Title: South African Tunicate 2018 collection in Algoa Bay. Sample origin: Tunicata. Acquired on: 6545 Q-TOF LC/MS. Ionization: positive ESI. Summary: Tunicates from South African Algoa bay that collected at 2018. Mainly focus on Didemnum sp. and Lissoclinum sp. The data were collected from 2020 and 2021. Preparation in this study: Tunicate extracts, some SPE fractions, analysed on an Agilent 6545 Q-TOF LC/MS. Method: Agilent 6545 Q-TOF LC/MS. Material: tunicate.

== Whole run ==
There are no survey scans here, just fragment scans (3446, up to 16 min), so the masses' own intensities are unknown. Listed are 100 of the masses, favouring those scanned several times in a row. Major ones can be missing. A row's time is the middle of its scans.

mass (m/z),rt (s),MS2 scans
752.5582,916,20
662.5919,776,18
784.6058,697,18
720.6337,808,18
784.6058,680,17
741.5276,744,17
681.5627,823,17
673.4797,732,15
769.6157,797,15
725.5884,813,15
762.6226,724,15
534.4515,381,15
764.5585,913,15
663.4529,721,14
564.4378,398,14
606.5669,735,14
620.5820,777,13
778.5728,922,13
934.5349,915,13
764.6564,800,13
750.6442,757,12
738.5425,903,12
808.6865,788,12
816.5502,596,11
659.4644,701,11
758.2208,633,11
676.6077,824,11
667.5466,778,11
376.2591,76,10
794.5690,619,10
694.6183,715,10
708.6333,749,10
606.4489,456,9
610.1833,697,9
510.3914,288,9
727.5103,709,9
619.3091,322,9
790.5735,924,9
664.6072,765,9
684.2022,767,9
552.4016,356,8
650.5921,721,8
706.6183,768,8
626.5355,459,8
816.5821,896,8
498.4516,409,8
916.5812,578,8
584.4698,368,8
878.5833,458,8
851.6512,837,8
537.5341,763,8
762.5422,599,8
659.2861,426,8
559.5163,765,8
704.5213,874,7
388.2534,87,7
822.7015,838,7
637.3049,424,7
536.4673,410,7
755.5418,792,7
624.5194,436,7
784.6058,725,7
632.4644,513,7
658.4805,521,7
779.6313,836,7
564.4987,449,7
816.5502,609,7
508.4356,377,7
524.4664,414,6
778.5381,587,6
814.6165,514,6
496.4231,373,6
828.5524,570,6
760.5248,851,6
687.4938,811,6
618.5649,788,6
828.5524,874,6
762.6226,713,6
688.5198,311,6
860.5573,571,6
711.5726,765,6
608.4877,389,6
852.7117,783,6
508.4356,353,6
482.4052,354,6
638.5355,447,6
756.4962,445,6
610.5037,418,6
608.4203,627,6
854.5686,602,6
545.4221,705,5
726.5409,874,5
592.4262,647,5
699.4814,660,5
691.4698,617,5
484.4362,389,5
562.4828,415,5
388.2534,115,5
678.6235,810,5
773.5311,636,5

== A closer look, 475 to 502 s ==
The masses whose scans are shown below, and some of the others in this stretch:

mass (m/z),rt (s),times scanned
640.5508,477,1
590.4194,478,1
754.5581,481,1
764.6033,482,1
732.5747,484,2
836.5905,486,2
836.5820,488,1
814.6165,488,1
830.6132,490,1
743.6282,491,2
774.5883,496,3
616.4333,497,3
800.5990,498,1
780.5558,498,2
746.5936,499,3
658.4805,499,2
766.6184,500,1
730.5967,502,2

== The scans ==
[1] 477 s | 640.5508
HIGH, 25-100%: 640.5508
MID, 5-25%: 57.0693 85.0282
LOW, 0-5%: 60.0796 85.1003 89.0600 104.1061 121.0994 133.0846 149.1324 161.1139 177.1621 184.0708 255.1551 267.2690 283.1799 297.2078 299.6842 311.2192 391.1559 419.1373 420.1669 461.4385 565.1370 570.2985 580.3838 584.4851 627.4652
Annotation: Ion formula probably C38H74NO6+. Confidence 0.54.
Assigned peaks:
  640.5508: precursor
  584.4851: C34H66NO6+
  297.2078: C20H27NO+•
  267.2690: C18H35O+
  149.1324: C11H17+
  104.1061: C5H14NO+
  85.1003: C6H13+
  85.0282: C4H5O2+
  57.0693: C4H9+

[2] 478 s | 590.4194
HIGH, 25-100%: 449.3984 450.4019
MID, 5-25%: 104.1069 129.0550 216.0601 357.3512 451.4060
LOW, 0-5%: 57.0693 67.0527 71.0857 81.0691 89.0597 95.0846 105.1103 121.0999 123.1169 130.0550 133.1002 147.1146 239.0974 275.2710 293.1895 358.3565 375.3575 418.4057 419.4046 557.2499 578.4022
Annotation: C31H61NO7P+; most likely C31H60NO7P as [M+H]+. No structure assigned. Confidence 0.91.
Assigned peaks:
  449.3984: C29H53O3+
  357.3512: C26H45+
  129.0550: C6H9O3+
  104.1069: C5H14NO+

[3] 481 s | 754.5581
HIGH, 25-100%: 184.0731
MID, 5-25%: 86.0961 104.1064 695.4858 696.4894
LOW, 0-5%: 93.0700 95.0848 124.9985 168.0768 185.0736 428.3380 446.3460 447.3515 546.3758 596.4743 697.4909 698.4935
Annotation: Small ions: 104.1064 C5H14NO+, 86.0961 C5H12N+.

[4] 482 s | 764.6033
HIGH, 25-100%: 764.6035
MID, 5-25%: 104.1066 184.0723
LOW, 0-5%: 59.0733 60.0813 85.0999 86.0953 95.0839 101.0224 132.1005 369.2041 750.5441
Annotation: Small ions: 104.1066 C5H14NO+, 60.0813 C3H10N+.

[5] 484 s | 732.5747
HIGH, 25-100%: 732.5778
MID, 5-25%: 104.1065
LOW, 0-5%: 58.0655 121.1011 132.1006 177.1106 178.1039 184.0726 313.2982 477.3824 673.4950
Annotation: Small ions: 121.1011 C9H13+, 104.1065 C5H14NO+, 58.0655 C3H8N+.

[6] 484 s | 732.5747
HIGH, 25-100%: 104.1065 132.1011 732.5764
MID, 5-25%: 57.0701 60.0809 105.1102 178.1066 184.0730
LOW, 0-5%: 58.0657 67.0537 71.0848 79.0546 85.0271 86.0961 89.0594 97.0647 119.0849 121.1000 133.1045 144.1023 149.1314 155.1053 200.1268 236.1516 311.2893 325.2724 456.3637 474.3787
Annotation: Small ions: 104.1065 C5H14NO+, 60.0809 C3H10N+, 57.0701 C4H9+. Candidate ion formulas, none certain: C44H78NO7+, score 0.16.

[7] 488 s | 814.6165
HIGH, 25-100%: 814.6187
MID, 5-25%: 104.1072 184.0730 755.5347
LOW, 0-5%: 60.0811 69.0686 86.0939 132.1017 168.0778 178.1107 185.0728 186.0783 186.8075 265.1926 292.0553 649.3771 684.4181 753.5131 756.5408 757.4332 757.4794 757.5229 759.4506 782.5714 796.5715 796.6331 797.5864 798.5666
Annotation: Losses from the precursor: NH3 to 797.5864. Small ions: 104.1072 C5H14NO+, 60.0811 C3H10N+.

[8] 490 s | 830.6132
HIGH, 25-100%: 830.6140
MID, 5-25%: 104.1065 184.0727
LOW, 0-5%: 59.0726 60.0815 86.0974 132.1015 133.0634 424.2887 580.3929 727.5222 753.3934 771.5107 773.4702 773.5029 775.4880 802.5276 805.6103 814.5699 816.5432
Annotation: Small ions: 104.1065 C5H14NO+, 60.0815 C3H10N+.

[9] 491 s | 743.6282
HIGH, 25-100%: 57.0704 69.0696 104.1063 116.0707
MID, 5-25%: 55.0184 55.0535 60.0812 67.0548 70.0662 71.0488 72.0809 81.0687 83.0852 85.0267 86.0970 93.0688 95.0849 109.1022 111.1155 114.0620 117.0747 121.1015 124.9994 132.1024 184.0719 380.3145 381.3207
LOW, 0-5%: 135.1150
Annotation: Small ions: 132.1024 C6H14NO2+, 121.1015 C9H13+, 116.0707 C5H10NO2+, 104.1063 C5H14NO+, 95.0849 C7H11+, 86.0970 C5H12N+, 83.0852 C6H11+, 72.0809 C4H10N+, 69.0696 C5H9+, 67.0548 C5H7+, 60.0812 C3H10N+, 57.0704 C4H9+, 55.0535 C4H7+, 55.0184 C3H3O+.

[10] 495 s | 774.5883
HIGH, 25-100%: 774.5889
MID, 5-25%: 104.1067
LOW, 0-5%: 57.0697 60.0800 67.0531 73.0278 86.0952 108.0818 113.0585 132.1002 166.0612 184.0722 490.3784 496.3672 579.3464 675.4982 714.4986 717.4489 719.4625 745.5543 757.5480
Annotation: Small ions: 104.1067 C5H14NO+, 73.0278 C3H5O2+, 60.0800 C3H10N+, 57.0697 C4H9+.

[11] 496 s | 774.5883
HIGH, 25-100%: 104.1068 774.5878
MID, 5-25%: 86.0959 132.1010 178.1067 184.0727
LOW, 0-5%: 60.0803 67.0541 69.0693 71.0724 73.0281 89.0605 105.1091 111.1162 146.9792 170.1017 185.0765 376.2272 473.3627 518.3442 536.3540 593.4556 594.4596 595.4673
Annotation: Ion formula probably C46H80NO8+.
Assigned peaks:
  774.5878: precursor
  178.1067: C7H16NO4+
  132.1010: C6H14NO2+
  104.1068: C5H14NO+
  86.0959: C5H12N+
  73.0281: C3H5O2+

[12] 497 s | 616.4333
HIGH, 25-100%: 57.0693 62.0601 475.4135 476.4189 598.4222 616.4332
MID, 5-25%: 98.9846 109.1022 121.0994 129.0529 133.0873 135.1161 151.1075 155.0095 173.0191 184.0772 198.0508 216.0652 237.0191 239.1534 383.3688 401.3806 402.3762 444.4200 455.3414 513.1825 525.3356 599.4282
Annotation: Ion formula probably C33H63NO7P+. Confidence 0.87.
Assigned peaks:
  616.4332: precursor
  599.4282: C33H62NO6P+•
  598.4222: C33H61NO6P+
  475.4135: C31H55O3+
  444.4200: C30H54NO+
  383.3688: C28H47+
  216.0652: C12H10NO3+
  155.0095: C3H8O5P+
  135.1161: C10H15+
  98.9846: H4O4P+
  62.0601: C2H8NO+
  57.0693: C4H9+

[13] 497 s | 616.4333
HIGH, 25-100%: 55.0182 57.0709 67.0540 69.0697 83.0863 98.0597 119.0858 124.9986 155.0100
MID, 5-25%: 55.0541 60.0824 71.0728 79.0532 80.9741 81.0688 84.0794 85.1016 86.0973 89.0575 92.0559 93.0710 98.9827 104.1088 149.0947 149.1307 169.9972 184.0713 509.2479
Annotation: Ion formula probably C33H63NO7P+. Confidence 0.57.
Assigned peaks:
  155.0100: C3H8O5P+
  119.0858: C9H11+
  98.0597: C5H8NO+
  86.0973: C5H12N+
  85.1016: C6H13+
  83.0863: C6H11+
  80.9741: H2O3P+
  69.0697: C5H9+
  67.0540: C5H7+
  55.0541: C4H7+
  55.0182: C3H3O+

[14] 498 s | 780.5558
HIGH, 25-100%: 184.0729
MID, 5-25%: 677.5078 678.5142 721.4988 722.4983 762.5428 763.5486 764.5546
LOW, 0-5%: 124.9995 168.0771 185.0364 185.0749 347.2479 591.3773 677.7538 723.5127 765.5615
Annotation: phosphatidylcholine; PC 36:5; C44H78NO8P; [M+H]+.
Assigned peaks:
  762.5428: C44H77NO7P+
  677.5078: C37H74O8P+

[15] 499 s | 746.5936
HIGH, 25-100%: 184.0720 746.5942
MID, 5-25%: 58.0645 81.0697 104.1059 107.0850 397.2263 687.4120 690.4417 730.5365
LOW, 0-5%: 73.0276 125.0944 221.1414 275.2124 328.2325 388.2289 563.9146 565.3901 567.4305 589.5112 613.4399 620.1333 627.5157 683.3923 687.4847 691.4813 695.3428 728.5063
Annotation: Small ions: 107.0850 C8H11+, 81.0697 C6H9+, 73.0276 C3H5O2+, 58.0645 C3H8N+.

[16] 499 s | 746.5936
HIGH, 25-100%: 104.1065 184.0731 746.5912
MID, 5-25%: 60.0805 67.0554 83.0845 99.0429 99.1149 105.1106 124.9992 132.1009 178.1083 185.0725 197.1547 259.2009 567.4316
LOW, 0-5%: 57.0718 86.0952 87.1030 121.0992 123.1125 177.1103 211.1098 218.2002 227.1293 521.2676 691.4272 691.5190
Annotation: Small ions: 104.1065 C5H14NO+, 60.0805 C3H10N+.

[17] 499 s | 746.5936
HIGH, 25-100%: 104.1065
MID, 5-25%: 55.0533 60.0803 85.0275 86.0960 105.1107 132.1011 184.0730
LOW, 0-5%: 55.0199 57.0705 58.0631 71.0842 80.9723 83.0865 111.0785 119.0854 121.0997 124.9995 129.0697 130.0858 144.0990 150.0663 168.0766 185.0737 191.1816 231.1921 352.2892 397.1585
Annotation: Small ions: 104.1065 C5H14NO+, 86.0960 C5H12N+, 85.0275 C4H5O2+, 60.0803 C3H10N+, 55.0533 C4H7+.

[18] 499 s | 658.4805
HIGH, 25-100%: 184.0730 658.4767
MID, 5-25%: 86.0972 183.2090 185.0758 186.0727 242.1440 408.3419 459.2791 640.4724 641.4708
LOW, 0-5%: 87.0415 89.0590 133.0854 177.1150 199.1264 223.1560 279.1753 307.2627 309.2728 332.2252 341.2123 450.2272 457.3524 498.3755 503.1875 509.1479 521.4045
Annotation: Lipid: PC O-28:3 (C36H68NO7P, [M+H]+).
Assigned peaks:
  658.4767: precursor
  640.4724: C36H67NO6P+
  86.0972: C5H12N+

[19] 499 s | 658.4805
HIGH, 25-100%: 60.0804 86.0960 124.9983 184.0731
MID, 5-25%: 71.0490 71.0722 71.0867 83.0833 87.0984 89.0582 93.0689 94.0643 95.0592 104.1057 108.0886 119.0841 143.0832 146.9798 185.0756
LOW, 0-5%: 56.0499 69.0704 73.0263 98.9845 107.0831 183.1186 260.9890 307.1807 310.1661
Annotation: Likely the lipid PC 28:1 (C36H70NO8P, [M+H-H2O]+). Confidence 0.74.
Assigned peaks:
  94.0643: C6H8N+
  93.0689: C7H9+
  86.0960: C5H12N+
  71.0490: C4H7O+
  60.0804: C3H10N+
  56.0499: C3H6N+

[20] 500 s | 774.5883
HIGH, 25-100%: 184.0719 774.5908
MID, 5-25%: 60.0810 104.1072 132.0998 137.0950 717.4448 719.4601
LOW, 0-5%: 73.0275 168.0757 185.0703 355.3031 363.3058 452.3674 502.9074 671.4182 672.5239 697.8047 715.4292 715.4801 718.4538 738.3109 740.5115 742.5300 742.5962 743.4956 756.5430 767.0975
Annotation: Small ions: 168.0757 C7H10N3O2+, 104.1072 C5H14NO+, 73.0275 C3H5O2+, 60.0810 C3H10N+.

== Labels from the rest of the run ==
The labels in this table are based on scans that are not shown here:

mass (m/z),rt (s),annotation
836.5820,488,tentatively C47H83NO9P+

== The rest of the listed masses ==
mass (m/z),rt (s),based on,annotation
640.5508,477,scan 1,tentatively C38H74NO6+
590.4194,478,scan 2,probably C31H60NO7P [M+H]+
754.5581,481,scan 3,unassigned
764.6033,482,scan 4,unassigned
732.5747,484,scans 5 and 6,unassigned
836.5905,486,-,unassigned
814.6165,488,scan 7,unassigned
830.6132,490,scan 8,unassigned
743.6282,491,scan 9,unassigned
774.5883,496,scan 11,tentatively C46H80NO8+
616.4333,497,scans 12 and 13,tentatively C33H63NO7P+
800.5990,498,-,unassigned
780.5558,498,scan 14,"PC 36:5, C44H78NO8P [M+H]+"
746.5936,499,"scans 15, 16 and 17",unassigned
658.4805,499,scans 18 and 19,"PC O-28:3, C36H68NO7P [M+H]+"
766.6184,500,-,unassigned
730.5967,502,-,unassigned